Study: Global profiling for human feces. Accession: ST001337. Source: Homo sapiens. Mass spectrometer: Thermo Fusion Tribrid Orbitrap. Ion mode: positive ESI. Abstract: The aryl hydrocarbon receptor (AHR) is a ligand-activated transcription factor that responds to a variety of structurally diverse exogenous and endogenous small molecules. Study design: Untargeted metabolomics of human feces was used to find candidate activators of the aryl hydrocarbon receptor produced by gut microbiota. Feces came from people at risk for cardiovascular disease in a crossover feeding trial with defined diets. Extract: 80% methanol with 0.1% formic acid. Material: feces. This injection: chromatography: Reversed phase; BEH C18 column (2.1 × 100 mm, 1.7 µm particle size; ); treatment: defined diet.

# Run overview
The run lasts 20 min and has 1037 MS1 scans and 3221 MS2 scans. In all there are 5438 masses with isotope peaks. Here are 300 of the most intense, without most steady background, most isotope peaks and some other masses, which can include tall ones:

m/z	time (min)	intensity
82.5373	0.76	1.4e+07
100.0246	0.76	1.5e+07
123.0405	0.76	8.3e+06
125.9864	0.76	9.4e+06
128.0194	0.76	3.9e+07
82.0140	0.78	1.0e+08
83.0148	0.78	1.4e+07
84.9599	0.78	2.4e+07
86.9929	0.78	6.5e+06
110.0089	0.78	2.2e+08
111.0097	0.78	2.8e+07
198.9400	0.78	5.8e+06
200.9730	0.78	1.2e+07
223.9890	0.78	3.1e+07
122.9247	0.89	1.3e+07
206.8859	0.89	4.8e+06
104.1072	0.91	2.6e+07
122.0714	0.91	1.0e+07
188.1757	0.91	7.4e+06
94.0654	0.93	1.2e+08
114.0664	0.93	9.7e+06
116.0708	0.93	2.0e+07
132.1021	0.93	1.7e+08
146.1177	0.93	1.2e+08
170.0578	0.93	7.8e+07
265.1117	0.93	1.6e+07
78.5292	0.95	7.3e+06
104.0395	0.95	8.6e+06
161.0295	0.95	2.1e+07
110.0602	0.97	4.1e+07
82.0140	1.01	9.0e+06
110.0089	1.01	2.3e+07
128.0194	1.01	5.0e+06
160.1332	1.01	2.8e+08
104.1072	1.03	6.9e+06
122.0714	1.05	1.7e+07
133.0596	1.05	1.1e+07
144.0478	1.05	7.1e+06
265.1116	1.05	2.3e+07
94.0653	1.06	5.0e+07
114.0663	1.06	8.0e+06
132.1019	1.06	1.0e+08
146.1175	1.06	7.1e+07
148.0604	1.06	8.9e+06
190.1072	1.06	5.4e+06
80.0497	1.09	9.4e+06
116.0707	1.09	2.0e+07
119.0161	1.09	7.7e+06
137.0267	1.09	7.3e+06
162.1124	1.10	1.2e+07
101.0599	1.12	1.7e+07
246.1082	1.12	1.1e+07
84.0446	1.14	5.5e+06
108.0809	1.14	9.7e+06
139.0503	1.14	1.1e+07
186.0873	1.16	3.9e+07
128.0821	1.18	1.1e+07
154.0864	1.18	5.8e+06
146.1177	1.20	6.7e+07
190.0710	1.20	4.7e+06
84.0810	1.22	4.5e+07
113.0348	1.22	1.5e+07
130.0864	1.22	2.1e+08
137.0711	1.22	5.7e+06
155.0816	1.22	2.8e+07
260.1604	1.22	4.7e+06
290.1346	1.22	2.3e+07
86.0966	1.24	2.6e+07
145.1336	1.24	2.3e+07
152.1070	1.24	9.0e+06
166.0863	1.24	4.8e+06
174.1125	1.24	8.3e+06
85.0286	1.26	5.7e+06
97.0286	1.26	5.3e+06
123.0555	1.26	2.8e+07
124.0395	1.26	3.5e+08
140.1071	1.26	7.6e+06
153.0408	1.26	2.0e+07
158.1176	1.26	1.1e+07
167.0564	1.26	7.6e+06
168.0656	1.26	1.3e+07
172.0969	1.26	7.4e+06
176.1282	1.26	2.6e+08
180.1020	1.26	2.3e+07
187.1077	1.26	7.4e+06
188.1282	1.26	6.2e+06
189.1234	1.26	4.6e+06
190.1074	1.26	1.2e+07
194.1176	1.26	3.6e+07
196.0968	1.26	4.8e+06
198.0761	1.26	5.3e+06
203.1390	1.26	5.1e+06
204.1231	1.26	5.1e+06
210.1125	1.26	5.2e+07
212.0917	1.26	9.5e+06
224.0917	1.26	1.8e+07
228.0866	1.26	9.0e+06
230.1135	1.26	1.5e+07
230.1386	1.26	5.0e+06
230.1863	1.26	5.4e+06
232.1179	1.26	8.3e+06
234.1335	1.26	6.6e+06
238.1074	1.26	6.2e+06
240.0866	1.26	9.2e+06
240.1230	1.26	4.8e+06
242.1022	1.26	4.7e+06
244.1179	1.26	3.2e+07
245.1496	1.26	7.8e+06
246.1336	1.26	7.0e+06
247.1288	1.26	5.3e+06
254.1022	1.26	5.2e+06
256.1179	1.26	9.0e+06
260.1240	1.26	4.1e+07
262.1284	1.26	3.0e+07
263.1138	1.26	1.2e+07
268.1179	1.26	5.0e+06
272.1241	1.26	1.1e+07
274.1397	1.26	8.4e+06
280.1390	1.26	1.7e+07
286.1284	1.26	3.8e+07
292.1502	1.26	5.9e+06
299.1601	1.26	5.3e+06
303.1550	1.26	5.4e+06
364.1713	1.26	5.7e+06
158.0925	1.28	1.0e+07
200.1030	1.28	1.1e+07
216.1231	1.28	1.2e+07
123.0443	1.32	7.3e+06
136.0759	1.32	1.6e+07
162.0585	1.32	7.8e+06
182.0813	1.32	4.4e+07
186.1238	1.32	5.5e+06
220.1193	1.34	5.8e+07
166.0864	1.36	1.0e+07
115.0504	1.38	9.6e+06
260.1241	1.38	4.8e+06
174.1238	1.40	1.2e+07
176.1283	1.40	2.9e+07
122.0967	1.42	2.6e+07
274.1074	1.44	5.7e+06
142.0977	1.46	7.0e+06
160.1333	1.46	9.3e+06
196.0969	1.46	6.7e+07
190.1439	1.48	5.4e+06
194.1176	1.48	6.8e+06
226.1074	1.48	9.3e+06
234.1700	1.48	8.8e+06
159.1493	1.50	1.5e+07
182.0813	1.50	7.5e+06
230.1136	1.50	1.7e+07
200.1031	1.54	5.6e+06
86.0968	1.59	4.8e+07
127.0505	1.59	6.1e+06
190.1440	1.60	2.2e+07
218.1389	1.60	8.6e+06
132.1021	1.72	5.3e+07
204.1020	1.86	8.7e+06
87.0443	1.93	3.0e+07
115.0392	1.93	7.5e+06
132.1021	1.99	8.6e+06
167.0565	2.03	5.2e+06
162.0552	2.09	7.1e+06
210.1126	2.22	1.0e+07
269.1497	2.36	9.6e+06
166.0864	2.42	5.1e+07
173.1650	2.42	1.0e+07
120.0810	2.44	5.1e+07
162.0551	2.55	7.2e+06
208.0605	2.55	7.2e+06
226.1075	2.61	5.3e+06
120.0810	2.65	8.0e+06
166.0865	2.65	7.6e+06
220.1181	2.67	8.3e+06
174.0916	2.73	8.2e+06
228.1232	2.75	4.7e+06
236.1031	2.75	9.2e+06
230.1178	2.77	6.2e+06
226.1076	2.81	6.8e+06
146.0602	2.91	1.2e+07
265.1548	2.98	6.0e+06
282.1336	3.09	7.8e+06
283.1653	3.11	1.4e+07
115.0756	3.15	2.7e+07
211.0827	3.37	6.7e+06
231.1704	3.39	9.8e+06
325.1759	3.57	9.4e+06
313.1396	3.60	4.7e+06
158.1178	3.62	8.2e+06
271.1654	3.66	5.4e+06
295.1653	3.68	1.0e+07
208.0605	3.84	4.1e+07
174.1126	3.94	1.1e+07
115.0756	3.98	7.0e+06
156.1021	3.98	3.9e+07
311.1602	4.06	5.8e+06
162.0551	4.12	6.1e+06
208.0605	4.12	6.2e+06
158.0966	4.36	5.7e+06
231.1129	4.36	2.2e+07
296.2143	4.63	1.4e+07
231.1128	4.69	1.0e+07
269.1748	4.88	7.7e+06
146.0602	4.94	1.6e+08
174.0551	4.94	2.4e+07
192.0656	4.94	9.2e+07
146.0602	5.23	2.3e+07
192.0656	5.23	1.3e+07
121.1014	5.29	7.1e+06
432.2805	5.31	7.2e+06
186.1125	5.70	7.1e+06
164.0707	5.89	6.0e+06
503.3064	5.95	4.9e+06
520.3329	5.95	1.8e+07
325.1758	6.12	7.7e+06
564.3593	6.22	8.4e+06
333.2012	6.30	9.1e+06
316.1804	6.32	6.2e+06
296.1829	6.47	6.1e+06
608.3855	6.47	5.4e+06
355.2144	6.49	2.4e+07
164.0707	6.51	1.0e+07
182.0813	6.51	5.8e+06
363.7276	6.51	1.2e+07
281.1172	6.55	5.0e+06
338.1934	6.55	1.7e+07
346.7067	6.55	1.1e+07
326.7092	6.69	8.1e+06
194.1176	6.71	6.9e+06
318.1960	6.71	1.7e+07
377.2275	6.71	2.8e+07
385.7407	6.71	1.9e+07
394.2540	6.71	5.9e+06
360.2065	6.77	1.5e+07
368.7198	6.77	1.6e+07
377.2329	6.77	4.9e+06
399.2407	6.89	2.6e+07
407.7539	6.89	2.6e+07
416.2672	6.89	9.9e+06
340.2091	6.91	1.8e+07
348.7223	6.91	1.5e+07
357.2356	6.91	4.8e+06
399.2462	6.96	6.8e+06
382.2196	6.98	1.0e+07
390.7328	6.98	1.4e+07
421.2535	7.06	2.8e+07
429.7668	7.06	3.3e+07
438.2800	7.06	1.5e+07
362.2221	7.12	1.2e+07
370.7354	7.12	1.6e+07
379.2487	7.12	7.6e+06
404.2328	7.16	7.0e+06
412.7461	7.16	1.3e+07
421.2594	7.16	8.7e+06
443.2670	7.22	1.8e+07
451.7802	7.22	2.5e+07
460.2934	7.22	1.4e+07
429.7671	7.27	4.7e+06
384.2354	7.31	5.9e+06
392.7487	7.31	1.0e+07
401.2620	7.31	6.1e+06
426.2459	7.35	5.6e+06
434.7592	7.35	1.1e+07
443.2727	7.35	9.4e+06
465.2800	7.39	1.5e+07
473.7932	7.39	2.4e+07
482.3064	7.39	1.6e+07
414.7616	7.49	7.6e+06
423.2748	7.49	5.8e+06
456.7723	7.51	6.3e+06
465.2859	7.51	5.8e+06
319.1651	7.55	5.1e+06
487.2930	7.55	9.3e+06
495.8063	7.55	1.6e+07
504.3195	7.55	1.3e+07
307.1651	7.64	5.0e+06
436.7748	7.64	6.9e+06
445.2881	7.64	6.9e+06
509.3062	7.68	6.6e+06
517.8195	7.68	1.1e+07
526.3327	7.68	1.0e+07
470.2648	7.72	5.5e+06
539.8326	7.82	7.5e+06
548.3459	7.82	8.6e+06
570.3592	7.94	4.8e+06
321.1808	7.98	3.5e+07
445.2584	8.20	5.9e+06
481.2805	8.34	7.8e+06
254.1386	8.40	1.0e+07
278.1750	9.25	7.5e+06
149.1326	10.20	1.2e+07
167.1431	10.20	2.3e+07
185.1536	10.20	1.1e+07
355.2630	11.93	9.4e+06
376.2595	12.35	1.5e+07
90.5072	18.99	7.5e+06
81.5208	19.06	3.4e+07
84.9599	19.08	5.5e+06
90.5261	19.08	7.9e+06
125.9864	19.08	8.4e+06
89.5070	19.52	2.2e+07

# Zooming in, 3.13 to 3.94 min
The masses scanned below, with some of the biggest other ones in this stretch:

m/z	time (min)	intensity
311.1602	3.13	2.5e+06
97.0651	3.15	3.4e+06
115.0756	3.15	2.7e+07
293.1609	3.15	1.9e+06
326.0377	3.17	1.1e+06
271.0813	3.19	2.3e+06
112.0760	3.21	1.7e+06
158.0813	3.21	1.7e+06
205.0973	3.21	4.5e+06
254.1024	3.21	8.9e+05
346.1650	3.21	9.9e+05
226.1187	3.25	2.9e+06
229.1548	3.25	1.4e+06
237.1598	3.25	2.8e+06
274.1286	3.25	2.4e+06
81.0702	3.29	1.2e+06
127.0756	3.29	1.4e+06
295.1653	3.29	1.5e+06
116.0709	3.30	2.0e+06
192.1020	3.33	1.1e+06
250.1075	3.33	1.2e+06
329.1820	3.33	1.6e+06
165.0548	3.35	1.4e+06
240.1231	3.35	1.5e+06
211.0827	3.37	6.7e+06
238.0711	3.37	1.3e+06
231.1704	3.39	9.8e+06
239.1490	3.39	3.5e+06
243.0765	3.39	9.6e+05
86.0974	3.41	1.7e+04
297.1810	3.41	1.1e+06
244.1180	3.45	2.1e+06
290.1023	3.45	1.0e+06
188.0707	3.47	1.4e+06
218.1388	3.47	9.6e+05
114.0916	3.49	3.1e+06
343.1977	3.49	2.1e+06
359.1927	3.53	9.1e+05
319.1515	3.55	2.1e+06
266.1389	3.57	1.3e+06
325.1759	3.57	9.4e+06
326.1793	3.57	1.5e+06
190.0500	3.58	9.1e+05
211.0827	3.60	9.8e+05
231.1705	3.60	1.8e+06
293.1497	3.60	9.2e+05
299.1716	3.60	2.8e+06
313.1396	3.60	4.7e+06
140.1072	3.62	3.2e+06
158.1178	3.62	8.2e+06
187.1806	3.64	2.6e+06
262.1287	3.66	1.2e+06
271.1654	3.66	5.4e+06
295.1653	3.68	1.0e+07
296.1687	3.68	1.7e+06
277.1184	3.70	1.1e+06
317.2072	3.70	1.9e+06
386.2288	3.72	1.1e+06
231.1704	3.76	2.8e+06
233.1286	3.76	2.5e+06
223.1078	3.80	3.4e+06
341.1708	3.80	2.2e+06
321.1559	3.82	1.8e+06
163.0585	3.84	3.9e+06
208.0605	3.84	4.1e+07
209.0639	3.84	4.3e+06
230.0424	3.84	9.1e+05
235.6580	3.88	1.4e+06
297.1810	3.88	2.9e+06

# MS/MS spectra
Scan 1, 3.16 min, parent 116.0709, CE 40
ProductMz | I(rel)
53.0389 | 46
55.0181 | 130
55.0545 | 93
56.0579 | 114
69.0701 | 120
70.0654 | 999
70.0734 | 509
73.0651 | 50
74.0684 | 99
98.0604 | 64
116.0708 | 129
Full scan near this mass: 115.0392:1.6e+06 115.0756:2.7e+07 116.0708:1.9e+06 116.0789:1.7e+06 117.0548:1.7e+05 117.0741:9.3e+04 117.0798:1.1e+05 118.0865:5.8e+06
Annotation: [M+H]+ of C5H9NO2; best candidate, uncertain: Proline, O=C(O)C1CCCN1. (p = 0.58) The spectrum may be mixed.
Annotated peaks:
116.0708 = precursor
98.0604 = C5H8NO+ (H2O lost)
73.0651 = C4H9O+ (HNCO lost)
70.0654 = C4H8N+ (CH2O2 lost)
55.0545 = C4H7+ (CH3NO2 lost)
55.0181 = C3H3O+ (C2H7NO lost)
53.0389 = C4H5+ (CH5NO2 lost)
Chance of each structure for C5H9NO2 [M+H]+:
Proline, O=C(O)C1CCCN1 (58%)
2-(prop-1-enylamino)acetic acid, CC=CNCC(=O)O (10%)
something else (32%)

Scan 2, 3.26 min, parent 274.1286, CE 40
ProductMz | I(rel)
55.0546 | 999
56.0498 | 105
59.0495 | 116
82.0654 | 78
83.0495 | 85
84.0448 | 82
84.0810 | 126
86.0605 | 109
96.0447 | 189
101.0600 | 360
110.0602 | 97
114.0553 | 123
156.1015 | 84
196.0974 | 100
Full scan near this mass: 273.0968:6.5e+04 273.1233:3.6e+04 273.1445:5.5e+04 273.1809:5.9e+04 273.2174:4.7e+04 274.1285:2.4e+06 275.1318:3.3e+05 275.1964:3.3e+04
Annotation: Best ion formula, uncertain: C12H20NO6+. (p = 0.88).
Annotated peaks:
196.0974 = C10H14NO3+ (C2H6O3 lost)
156.1015 = C8H14NO2+
114.0553 = C5H8NO2+
110.0602 = C6H8NO+
101.0600 = C5H9O2+
96.0447 = C5H6NO+
86.0605 = C4H8NO+
84.0810 = C5H10N+
84.0448 = C4H6NO+
83.0495 = C5H7O+
82.0654 = C5H8N+
59.0495 = C3H7O+
56.0498 = C3H6N+
55.0546 = C4H7+

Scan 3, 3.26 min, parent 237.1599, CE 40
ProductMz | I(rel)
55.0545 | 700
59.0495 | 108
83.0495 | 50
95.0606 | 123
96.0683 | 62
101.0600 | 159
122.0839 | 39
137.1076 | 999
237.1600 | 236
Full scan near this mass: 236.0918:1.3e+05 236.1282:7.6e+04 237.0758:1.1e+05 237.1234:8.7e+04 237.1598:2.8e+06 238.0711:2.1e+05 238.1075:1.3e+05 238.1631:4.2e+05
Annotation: Best ion formula, uncertain: C13H21N2O2+. (p = 0.69).
Annotated peaks:
237.1600 = precursor
137.1076 = C8H13N2+
101.0600 = C5H9O2+
95.0606 = C5H7N2+
83.0495 = C5H7O+
59.0495 = C3H7O+
55.0545 = C4H7+

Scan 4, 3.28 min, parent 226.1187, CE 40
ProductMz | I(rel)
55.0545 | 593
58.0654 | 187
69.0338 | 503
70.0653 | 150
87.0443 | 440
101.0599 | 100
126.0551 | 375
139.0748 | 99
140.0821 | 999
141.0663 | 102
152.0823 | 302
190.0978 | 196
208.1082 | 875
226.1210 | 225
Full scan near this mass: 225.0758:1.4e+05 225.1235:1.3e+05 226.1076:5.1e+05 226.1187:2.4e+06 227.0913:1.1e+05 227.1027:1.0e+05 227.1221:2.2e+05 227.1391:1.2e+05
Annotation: Best ion formula, uncertain: C10H16N3O3+. (p = 0.80).
Annotated peaks:
226.1210 = precursor
208.1082 = C10H14N3O2+ (H2O lost)
190.0978 = C10H12N3O+ (2 H2O lost)
152.0823 = C7H10N3O+ (C3H6O2 lost)
141.0663 = C6H9N2O2+ (C4H7NO lost)
140.0821 = C6H10N3O+ (C4H6O2 lost)
126.0551 = C6H8NO2+
101.0599 = C5H9O2+
87.0443 = C4H7O2+
70.0653 = C4H8N+
69.0338 = C4H5O+
58.0654 = C3H8N+
55.0545 = C4H7+

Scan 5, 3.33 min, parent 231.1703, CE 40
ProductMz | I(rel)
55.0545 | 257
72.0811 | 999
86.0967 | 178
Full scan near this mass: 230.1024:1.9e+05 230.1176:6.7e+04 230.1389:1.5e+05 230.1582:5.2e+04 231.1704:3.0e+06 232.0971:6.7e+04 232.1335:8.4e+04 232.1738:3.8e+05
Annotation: Tentatively Valylleucine, CC(C)CC(NC(=O)C(N)C(C)C)C(=O)O or a related isomer (C11H22N2O3, [M+H]+). (p = 0.60). Likely class: Carboxylic acids and derivatives.
Annotated peaks:
86.0967 = C5H12N+
72.0811 = C4H10N+
55.0545 = C4H7+

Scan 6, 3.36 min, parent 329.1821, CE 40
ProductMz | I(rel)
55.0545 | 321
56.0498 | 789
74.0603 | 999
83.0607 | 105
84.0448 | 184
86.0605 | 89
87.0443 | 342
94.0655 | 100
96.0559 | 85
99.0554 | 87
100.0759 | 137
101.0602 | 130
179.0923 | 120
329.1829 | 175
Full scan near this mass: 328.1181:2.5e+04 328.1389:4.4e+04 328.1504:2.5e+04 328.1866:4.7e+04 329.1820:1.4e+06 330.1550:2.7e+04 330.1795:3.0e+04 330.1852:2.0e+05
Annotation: Best ion formula, uncertain: C14H25N4O5+. The call may need more than this one scan. (p = 0.54).
Annotated peaks:
329.1829 = precursor
101.0602 = C5H9O2+
100.0759 = C5H10NO+
99.0554 = C4H7N2O+
96.0559 = C4H6N3+
94.0655 = C6H8N+
87.0443 = C4H7O2+
86.0605 = C4H8NO+
84.0448 = C4H6NO+
83.0607 = C4H7N2+
74.0603 = C3H8NO+
56.0498 = C3H6N+
55.0545 = C4H7+
Chance of each structure for C14H24N4O5 [M+H]+:
Asn-Val-Pro, CC(C)C(NC(=O)C(N)CC(N)=O)C(=O)N1CCCC1C(=O)O (30%)
something else (70%)

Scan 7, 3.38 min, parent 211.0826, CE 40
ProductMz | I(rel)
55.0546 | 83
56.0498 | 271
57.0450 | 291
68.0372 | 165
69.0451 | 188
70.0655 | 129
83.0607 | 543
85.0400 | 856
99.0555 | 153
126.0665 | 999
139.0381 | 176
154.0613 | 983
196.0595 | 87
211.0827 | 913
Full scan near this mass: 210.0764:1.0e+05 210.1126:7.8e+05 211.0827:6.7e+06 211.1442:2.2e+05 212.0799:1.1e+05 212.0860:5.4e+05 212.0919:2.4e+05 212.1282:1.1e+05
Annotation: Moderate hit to 1,3,7-trimethyluric acid, Cn1c(=O)c2c([nH]c(=O)n2C)n(C)c1=O; C8H10N4O3 as [M+H]+. The formula is firmer than the structure. Compound class: Imidazopyrimidines.
Annotated peaks:
211.0827 = precursor
154.0613 = C6H8N3O2+ (C2H3NO lost)
139.0381 = C5H5N3O2+•
126.0665 = C5H8N3O+ (C3H3NO2 lost)
99.0555 = C4H7N2O+
85.0400 = C3H5N2O+
83.0607 = C4H7N2+
69.0451 = C3H5N2+
57.0450 = C2H5N2+
56.0498 = C3H6N+

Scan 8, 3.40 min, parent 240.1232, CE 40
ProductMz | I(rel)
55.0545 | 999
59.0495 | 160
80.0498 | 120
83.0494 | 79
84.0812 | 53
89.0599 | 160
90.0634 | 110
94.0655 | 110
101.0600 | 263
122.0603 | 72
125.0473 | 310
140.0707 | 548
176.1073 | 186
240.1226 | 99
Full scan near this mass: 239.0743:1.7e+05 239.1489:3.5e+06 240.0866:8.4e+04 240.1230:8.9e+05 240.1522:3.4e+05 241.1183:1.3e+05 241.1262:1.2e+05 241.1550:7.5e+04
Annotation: Composition C12H18NO4+; not identified further. (p = 0.98).
Annotated peaks:
240.1226 = precursor
176.1073 = C11H14NO+ (CH2O2 + H2O lost)
140.0707 = C7H10NO2+
125.0473 = C6H7NO2+•
122.0603 = C7H8NO+
101.0600 = C5H9O2+
94.0655 = C6H8N+
89.0599 = C4H9O2+
84.0812 = C5H10N+
83.0494 = C5H7O+
80.0498 = C5H6N+
59.0495 = C3H7O+
55.0545 = C4H7+
Chance of each structure for C12H17NO4 [M+H]+:
CCc1c(O)c(=O)ccn1CCCCC(=O)O (in silico) (11%)
something else (89%)

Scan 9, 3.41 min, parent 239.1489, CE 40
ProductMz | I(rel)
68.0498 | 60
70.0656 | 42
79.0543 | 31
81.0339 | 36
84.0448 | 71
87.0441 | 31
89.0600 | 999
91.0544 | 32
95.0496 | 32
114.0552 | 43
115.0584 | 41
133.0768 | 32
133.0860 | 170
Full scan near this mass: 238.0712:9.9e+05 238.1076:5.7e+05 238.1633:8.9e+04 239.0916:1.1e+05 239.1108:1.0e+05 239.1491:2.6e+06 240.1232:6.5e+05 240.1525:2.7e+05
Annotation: Likely formula C10H22O6 ([M+H]+, ion C10H23O6+). (p = 0.78).
Annotated peaks:
133.0860 = C6H13O3+
89.0600 = C4H9O2+
Chance of each structure for C10H22O6 [M+H]+:
pentaethylene glycol, OCCOCCOCCOCCOCCO (44%)
something else (56%)

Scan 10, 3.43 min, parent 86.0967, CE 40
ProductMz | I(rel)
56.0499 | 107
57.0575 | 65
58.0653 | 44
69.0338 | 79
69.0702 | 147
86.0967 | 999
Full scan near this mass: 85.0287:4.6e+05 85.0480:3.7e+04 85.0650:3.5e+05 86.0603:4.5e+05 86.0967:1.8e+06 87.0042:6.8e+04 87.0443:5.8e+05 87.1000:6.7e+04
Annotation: Appears at about the same time as scan 5, whose fragments include this mass, so it may be a piece broken off in the ion source. Going by this scan only: Likely formula C5H11N ([M+H]+, ion C5H12N+). (p = 0.85).
Annotated peaks:
86.0967 = precursor
69.0702 = C5H9+ (NH3 lost)
58.0653 = C3H8N+ (C2H4 lost)
56.0499 = C3H6N+ (C2H6 lost)
Chance of each structure for C5H11N [M+H]+:
pentan-2-imine, CCCC(C)=N (8%)
Piperidine, C1CCNCC1 (4%)
pentan-3-imine, CCC(=N)CC (4%)
pent-1-en-1-amine, CCCC=CN (3%)
something else (81%)

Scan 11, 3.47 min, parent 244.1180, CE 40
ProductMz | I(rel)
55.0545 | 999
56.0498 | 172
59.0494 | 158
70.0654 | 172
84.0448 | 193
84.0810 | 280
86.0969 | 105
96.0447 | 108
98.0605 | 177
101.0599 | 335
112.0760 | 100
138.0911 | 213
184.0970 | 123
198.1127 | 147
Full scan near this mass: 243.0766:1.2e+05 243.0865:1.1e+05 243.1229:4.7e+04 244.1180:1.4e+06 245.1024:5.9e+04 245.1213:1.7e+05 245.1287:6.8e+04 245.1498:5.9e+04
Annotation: Composition C11H18NO5+; not identified further. (p = 0.93).
Annotated peaks:
198.1127 = C10H16NO3+ (CH2O2 lost)
184.0970 = C9H14NO3+ (C2H4O2 lost)
138.0911 = C8H12NO+
112.0760 = C6H10NO+
101.0599 = C5H9O2+
98.0605 = C5H8NO+
96.0447 = C5H6NO+
86.0969 = C5H12N+
84.0810 = C5H10N+
84.0448 = C4H6NO+
70.0654 = C4H8N+
59.0494 = C3H7O+
56.0498 = C3H6N+
55.0545 = C4H7+

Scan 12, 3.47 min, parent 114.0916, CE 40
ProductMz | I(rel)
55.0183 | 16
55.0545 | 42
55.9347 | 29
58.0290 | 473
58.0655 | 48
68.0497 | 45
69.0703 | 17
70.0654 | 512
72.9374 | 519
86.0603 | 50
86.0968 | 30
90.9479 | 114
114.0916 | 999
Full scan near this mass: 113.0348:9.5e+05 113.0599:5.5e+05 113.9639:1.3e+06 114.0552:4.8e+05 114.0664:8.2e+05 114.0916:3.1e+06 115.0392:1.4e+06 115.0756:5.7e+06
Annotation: Likely formula C6H11NO ([M+H]+, ion C6H12NO+). (p = 0.80).
Annotated peaks:
114.0916 = precursor
86.0968 = C5H12N+ (CO lost)
86.0603 = C4H8NO+ (C2H4 lost)
70.0654 = C4H8N+ (C2H4O lost)
68.0497 = C4H6N+ (C2H6O lost)
58.0655 = C3H8N+ (C3H4O lost)
58.0290 = C2H4NO+ (C4H8 lost)
55.0545 = C4H7+ (C2H5NO lost)

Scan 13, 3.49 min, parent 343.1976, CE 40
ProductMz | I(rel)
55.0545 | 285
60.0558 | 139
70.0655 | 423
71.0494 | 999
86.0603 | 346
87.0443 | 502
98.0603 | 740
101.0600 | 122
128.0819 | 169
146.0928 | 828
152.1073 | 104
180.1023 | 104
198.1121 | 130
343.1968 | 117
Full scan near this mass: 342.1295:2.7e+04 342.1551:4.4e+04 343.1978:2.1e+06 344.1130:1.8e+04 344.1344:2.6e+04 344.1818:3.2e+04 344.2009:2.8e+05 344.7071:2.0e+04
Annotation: Best ion formula, uncertain: C15H27N4O5+. The call may need more than this one scan. (p = 0.63).
Annotated peaks:
343.1968 = precursor
198.1121 = C10H16NO3+
180.1023 = C10H14NO2+
152.1073 = C9H14NO+
146.0928 = C5H12N3O2+
128.0819 = C5H10N3O+
101.0600 = C5H9O2+
98.0603 = C5H8NO+
87.0443 = C4H7O2+
86.0603 = C4H8NO+
71.0494 = C4H7O+
70.0655 = C4H8N+
55.0545 = C4H7+

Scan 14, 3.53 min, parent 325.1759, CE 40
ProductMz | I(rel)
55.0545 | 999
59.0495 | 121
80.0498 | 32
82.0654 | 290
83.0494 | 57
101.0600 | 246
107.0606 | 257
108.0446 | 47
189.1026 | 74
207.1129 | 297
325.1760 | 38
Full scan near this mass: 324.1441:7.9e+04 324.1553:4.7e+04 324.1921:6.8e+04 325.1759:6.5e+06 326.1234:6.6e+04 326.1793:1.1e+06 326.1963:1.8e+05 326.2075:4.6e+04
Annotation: Ion C16H25N2O5+; neutral C16H24N2O5, RDBE 6; structure open.
Annotated peaks:
325.1760 = precursor
207.1129 = C11H15N2O2+
189.1026 = C11H13N2O+
108.0446 = C6H6NO+
107.0606 = C6H7N2+
101.0600 = C5H9O2+
83.0494 = C5H7O+
82.0654 = C5H8N+
59.0495 = C3H7O+
55.0545 = C4H7+

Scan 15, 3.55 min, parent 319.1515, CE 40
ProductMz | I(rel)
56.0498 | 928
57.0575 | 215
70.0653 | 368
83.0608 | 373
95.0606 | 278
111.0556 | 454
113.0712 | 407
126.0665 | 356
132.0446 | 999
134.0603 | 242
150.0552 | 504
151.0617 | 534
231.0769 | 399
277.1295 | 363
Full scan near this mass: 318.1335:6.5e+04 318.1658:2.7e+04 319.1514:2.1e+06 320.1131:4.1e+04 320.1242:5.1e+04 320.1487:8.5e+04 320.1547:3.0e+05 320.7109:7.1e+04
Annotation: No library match. Formula: undetermined.

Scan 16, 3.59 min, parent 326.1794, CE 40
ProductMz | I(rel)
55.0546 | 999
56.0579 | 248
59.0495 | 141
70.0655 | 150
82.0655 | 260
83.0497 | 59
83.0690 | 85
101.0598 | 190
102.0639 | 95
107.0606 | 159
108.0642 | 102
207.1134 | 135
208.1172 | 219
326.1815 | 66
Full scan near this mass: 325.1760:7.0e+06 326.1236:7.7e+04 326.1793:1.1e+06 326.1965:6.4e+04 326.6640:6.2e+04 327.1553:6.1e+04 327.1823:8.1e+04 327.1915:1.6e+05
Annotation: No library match. Candidate ion formulas, none certain: C17H28NO3S+, score 0.17.

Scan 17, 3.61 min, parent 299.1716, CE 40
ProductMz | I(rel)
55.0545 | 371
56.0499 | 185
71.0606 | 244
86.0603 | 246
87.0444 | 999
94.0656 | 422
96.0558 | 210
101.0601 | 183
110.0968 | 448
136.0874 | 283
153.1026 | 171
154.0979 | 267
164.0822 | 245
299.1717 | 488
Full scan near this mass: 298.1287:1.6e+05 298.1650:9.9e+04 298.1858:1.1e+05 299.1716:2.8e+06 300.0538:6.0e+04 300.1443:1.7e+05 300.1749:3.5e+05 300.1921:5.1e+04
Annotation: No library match. Candidate ion formulas, none certain: C13H23N4O4+, score 0.82. Top candidate: [M+H]+ of C13H22N4O4. Under C13H23N4O4+: assigned product ions: 164.0822 C8H10N3O+, 154.0979 C7H12N3O+, 153.1026 C8H13N2O+, 136.0874 C7H10N3+, 110.0968 C7H12N+, 101.0601 C5H9O2+, 96.0558 C4H6N3+, 94.0656 C6H8N+, 87.0444 C4H7O2+, 86.0603 C4H8NO+, 71.0606 C3H7N2+, 56.0499 C3H6N+, 55.0545 C4H7+.

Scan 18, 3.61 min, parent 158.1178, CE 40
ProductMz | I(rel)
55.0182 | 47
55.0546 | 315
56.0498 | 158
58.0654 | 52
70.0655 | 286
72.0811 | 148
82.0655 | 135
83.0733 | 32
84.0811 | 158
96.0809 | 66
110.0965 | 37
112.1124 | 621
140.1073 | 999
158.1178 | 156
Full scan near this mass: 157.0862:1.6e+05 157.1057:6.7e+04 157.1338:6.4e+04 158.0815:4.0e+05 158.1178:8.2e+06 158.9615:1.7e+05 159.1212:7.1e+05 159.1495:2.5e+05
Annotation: Likely formula C8H15NO2 ([M+H]+, ion C8H16NO2+). (p = 0.97).
Annotated peaks:
158.1178 = precursor
140.1073 = C8H14NO+ (H2O lost)
112.1124 = C7H14N+ (CH2O2 lost)
96.0809 = C6H10N+ (C2H6O2 lost)
84.0811 = C5H10N+ (C3H6O2 lost)
82.0655 = C5H8N+ (C3H8O2 lost)
72.0811 = C4H10N+ (C4H6O2 lost)
70.0655 = C4H8N+ (C4H8O2 lost)
58.0654 = C3H8N+
56.0498 = C3H6N+
55.0546 = C4H7+
55.0182 = C3H3O+

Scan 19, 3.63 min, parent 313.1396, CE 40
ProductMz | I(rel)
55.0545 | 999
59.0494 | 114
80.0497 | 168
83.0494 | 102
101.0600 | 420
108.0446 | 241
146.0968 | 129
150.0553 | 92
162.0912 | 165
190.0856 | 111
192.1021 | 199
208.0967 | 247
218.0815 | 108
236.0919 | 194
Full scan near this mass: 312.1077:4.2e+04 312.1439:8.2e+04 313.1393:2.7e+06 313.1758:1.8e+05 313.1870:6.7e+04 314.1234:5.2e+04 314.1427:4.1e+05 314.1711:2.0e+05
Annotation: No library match. Candidate ion formulas, none certain: C14H21N2O6+, score 0.75. Top candidate: [M+H]+ of C14H20N2O6. Under C14H21N2O6+: fragments: 236.0919 C12H14NO4+, 218.0815 C12H12NO3+, 208.0967 C11H14NO3+, 192.1021 C11H14NO2+, 162.0912 C10H12NO+, 150.0553 C8H8NO2+, 146.0968 C10H12N+, 108.0446 C6H6NO+, 101.0600 C5H9O2+, 83.0494 C5H7O+, 80.0497 C5H6N+, 59.0494 C3H7O+, 55.0545 C4H7+.

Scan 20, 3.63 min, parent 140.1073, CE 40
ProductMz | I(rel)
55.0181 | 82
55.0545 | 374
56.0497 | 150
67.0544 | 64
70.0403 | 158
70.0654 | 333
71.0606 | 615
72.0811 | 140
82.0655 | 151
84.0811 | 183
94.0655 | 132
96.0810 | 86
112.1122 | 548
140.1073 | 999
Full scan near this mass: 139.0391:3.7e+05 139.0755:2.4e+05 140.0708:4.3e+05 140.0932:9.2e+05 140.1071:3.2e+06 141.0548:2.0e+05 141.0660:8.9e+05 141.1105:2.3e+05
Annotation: Appears at about the same time as scan 18, and together they fit one molecule, C8H15NO2, as [M+H]+ there and [M+H-H2O]+ here. The ion is then C8H14NO+.
Annotated peaks:
140.1073 = precursor
112.1122 = C7H14N+ (CO lost)
96.0810 = C6H10N+ (C2H4O lost)
94.0655 = C6H8N+ (C2H6O lost)
84.0811 = C5H10N+ (C3H4O lost)
82.0655 = C5H8N+ (C3H6O lost)
72.0811 = C4H10N+ (C4H4O lost)
70.0654 = C4H8N+ (C4H6O lost)
67.0544 = C5H7+ (C3H7NO lost)
56.0497 = C3H6N+ (C5H8O lost)
55.0545 = C4H7+ (C4H7NO lost)
55.0181 = C3H3O+ (C5H11N lost)

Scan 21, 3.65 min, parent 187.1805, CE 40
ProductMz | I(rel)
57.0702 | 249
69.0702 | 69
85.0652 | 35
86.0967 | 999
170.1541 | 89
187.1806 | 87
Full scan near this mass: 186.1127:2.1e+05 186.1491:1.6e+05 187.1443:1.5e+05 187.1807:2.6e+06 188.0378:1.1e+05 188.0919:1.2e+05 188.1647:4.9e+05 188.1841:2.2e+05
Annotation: Likely formula C10H22N2O ([M+H]+, ion C10H23N2O+). (p = 0.97).
Annotated peaks:
187.1806 = precursor
170.1541 = C10H20NO+ (NH3 lost)
86.0967 = C5H12N+
69.0702 = C5H9+
57.0702 = C4H9+
Chance of each structure for C10H22N2O [M+H]+:
C5:0 Cadaverine, CCCCC(=O)NCCCCCN (in silico) (6%)
N-(5-aminopentyl)-3-methylbutanamide, CC(C)CC(=O)NCCCCCN (in silico) (5%)
something else (89%)

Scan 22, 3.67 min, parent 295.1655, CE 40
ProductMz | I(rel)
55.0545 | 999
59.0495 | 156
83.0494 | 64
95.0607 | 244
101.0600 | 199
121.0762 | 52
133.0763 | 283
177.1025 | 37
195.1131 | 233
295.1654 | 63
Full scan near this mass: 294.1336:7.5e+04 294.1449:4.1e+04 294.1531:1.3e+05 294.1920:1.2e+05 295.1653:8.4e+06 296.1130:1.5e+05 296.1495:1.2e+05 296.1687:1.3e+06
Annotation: Tentatively H-Tyr-Leu-OH, CC(C)CC(NC(=O)C(N)Cc1ccc(O)cc1)C(=O)O or a related isomer (C15H22N2O4, [M+H]+). The call may need more than this one scan. (p = 0.64).
Annotated peaks:
295.1654 = precursor
195.1131 = C10H15N2O2+
133.0763 = C8H9N2+
121.0762 = C7H9N2+
101.0600 = C5H9O2+
95.0607 = C5H7N2+
83.0494 = C5H7O+
59.0495 = C3H7O+
55.0545 = C4H7+

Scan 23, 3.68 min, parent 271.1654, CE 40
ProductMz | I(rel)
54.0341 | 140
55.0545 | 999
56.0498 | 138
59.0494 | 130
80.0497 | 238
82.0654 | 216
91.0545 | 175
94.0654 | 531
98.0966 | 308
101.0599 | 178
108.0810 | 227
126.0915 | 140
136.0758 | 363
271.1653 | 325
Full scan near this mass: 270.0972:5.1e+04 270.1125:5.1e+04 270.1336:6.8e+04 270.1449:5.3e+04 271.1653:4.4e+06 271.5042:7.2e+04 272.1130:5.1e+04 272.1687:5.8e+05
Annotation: Best ion formula, uncertain: C13H23N2O4+. (p = 0.55).
Annotated peaks:
271.1653 = precursor
136.0758 = C8H10NO+
126.0915 = C7H12NO+
108.0810 = C7H10N+
101.0599 = C5H9O2+
98.0966 = C6H12N+
94.0654 = C6H8N+
91.0545 = C7H7+
82.0654 = C5H8N+
80.0497 = C5H6N+
59.0494 = C3H7O+
56.0498 = C3H6N+
55.0545 = C4H7+
54.0341 = C3H4N+
Chance of each structure for C13H22N2O4 [M+H]+:
O=C(O)CCCCN=CCC=NCCCCC(=O)O (in silico) (20%)
something else (80%)

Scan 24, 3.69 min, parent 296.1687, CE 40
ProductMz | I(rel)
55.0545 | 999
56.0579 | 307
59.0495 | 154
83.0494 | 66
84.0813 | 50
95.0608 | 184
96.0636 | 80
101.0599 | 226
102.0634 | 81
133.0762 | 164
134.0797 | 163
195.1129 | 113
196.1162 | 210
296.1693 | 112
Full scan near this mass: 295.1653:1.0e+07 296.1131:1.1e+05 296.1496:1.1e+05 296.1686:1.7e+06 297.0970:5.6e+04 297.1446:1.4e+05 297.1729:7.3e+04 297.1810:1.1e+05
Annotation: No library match. Formula: undetermined.

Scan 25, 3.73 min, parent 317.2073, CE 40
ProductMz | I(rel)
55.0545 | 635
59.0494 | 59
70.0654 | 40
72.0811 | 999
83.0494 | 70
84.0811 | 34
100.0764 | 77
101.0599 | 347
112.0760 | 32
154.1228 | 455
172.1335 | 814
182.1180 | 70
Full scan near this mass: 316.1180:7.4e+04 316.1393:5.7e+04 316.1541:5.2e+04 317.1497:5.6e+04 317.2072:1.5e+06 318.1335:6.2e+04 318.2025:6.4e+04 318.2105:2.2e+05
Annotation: Likely formula C15H28N2O5 ([M+H]+, ion C15H29N2O5+). (p = 0.94). Likely class: Carboxylic acids and derivatives.
Annotated peaks:
182.1180 = C10H16NO2+
172.1335 = C9H18NO2+
154.1228 = C9H16NO+
101.0599 = C5H9O2+
100.0764 = C5H10NO+
83.0494 = C5H7O+
72.0811 = C4H10N+
59.0494 = C3H7O+
55.0545 = C4H7+
Chance of each structure for C15H28N2O5 [M+H]+:
CCC(O)CC(=O)NC(C(=O)NC(C(=O)O)C(C)C)C(C)C (in silico) (12%)
something else (88%)

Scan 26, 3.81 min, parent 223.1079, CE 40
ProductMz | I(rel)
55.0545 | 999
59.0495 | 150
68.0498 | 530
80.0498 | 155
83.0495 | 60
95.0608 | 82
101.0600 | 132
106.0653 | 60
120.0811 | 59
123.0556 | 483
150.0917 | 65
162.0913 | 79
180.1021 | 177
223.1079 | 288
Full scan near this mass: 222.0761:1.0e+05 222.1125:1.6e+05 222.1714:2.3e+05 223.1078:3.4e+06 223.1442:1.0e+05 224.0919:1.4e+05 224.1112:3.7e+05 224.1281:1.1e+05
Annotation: Composition C11H15N2O3+; not identified further. (p = 0.96).
Annotated peaks:
223.1079 = precursor
180.1021 = C10H14NO2+ (HNCO lost)
162.0913 = C10H12NO+ (CH3NO2 lost)
150.0917 = C9H12NO+ (C2H3NO2 lost)
123.0556 = C6H7N2O+
120.0811 = C8H10N+
106.0653 = C7H8N+
101.0600 = C5H9O2+
95.0608 = C5H7N2+
83.0495 = C5H7O+
80.0498 = C5H6N+
68.0498 = C4H6N+
59.0495 = C3H7O+
55.0545 = C4H7+

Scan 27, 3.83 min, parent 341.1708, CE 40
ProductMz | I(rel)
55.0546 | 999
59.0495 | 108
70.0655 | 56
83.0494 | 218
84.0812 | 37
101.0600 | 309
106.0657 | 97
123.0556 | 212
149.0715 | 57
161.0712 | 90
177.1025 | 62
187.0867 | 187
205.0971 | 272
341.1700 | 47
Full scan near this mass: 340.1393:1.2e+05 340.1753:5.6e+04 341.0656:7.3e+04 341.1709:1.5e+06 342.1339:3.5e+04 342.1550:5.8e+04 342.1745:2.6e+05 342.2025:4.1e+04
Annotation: Best ion formula, uncertain: C16H25N2O6+. (p = 0.66).
Annotated peaks:
341.1700 = precursor
205.0971 = C11H13N2O2+
187.0867 = C11H11N2O+
177.1025 = C10H13N2O+
161.0712 = C9H9N2O+
149.0715 = C8H9N2O+
123.0556 = C6H7N2O+
106.0657 = C7H8N+
101.0600 = C5H9O2+
83.0494 = C5H7O+
70.0655 = C4H8N+
59.0495 = C3H7O+
55.0546 = C4H7+
Chance of each structure for C16H24N2O6 [M+H]+:
Miridesap, O=C(O)C1CCCN1C(=O)CCCCC(=O)N1CCCC1C(=O)O (28%)
something else (72%)

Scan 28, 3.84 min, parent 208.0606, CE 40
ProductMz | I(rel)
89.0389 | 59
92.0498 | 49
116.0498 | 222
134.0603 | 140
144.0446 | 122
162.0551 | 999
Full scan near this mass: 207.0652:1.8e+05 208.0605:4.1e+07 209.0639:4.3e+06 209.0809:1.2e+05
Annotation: Likely formula C10H9NO4 ([M+H]+, ion C10H10NO4+). (p = 0.99). Likely class: Indoles and derivatives.
Annotated peaks:
162.0551 = C9H8NO2+ (CH2O2 lost)
144.0446 = C9H6NO+ (CH2O2 + H2O lost)
134.0603 = C8H8NO+ (C2H2O3 lost)
116.0498 = C8H6N+ (C2H4O4 lost)
92.0498 = C6H6N+
89.0389 = C7H5+
Chance of each structure for C10H9NO4 [M+H]+:
2-(7-hydroxy-2-oxo-1,3-dihydroindol-3-yl)acetic acid, O=C(O)CC1C(=O)Nc2c(O)cccc21 (14%)
2-(6-hydroxy-2-oxo-1,3-dihydroindol-3-yl)acetic acid, O=C(O)CC1C(=O)Nc2cc(O)ccc21 (5%)
2-(5-hydroxy-2-oxo-1,3-dihydroindol-3-yl)acetic acid, O=C(O)CC1C(=O)Nc2ccc(O)cc21 (in silico) (3%)
something else (78%)

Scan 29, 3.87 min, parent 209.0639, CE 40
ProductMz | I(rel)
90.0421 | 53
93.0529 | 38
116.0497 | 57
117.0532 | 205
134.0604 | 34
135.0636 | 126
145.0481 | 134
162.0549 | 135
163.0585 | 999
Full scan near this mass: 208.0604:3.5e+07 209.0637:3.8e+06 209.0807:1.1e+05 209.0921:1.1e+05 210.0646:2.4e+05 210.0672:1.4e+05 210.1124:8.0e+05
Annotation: Composition C10H10NO4+; not identified further. The selected precursor is its M+1 isotope peak.

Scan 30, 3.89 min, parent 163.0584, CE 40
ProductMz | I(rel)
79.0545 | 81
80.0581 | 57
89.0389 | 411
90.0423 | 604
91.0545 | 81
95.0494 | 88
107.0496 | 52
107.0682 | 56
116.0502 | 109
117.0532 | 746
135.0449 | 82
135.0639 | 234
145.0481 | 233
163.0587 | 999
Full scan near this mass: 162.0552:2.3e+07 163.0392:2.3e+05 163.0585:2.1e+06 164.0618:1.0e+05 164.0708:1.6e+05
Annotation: Composition C9H8NO2+; not identified further. The selected precursor is its M+1 isotope peak.

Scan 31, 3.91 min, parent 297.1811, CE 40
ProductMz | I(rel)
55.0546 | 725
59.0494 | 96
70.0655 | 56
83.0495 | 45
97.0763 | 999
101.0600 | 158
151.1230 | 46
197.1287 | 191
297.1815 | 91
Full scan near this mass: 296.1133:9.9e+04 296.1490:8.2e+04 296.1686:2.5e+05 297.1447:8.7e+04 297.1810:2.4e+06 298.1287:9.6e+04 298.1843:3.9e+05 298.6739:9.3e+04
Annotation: Best ion formula, uncertain: C15H25N2O4+. (p = 0.81).
Annotated peaks:
297.1815 = precursor
197.1287 = C10H17N2O2+
151.1230 = C9H15N2+
101.0600 = C5H9O2+
97.0763 = C5H9N2+
83.0495 = C5H7O+
70.0655 = C4H8N+
59.0494 = C3H7O+
55.0546 = C4H7+

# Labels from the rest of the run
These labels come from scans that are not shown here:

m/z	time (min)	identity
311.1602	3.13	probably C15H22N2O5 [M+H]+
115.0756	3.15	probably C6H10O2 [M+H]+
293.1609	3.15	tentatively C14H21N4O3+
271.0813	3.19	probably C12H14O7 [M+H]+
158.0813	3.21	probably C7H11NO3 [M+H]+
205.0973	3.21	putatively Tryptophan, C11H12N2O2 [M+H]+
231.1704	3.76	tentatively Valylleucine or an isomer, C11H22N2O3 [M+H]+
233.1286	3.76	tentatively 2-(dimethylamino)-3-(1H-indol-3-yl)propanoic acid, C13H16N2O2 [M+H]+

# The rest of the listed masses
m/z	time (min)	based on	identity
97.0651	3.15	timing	probably [M+H-H2O]+ of the molecule that gives 115.0756 (C6H10O2)
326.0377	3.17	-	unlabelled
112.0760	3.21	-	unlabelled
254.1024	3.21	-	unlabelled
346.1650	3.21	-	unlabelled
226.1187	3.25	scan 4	tentatively C10H16N3O3+
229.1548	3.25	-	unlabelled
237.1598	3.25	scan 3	tentatively C13H21N2O2+
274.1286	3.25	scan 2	tentatively C12H20NO6+
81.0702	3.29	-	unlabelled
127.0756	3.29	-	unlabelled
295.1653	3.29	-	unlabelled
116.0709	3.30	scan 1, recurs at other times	tentatively Proline, C5H9NO2 [M+H]+ (the spectrum may be mixed) (perhaps background, or a peak's tail)
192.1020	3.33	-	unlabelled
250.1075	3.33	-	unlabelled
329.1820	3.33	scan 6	tentatively C14H25N4O5+
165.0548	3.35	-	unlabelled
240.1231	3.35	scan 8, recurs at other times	C12H18NO4+ (perhaps background, or a peak's tail)
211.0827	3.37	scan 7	tentatively 1,3,7-trimethyluric acid or an isomer, C8H10N4O3 [M+H]+
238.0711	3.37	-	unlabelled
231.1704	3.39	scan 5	tentatively Valylleucine or an isomer, C11H22N2O3 [M+H]+
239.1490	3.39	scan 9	probably C10H22O6 [M+H]+, in a PEG-type series, so probably a contaminant
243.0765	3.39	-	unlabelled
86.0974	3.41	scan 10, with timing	C5H12N+, probably an in-source fragment of the molecule that gives 231.1704 (tentatively Valylleucine or an isomer)
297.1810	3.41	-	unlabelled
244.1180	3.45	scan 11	C11H18NO5+
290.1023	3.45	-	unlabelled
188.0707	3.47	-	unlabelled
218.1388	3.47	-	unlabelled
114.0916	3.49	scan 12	probably C6H11NO [M+H]+
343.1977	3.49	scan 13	tentatively C15H27N4O5+
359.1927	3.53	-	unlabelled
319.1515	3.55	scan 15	unlabelled
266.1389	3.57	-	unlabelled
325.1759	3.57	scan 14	C16H25N2O5+
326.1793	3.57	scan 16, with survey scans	probably an isotope peak of 325.1759
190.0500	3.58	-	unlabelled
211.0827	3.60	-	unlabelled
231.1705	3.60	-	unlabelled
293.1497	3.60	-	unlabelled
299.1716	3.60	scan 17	unlabelled
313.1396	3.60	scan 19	unlabelled
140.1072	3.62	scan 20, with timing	probably [M+H-H2O]+ of the molecule that gives 158.1178 (C8H15NO2)
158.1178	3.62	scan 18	probably C8H15NO2 [M+H]+
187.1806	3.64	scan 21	probably C10H22N2O [M+H]+
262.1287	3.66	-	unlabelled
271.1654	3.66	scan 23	tentatively C13H23N2O4+
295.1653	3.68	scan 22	tentatively H-Tyr-Leu-OH or an isomer, C15H22N2O4 [M+H]+
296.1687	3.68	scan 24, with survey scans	probably an isotope peak of 295.1653
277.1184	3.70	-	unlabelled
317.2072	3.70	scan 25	probably C15H28N2O5 [M+H]+
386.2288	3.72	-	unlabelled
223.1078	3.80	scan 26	C11H15N2O3+
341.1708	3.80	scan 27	tentatively C16H25N2O6+
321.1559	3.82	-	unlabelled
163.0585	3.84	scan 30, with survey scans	probably an isotope peak of 162.0551
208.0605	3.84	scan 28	probably C10H9NO4 [M+H]+
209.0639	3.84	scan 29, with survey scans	probably an isotope peak of 208.0605
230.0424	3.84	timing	probably [M+Na]+ of the molecule that gives 208.0605 (C10H9NO4)
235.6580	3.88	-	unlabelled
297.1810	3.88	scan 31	tentatively C15H25N2O4+

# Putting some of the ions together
- At 3.15 min, 2 masses probably come from one molecule, C6H10O2: 115.0756 [M+H]+ and 97.0651 [M+H-H2O]+.
- At 3.39 min, 2 masses probably come from one molecule, tentatively Valylleucine or an isomer (C11H22N2O3): 231.1704 [M+H]+ and 86.0974 fragment.
- At 3.62 min, 2 masses probably come from one molecule, C8H15NO2: 158.1178 [M+H]+ and 140.1072 [M+H-H2O]+.
- At 3.84 min, 2 masses probably come from one molecule, C10H9NO4: 208.0605 [M+H]+ and 230.0424 [M+Na]+.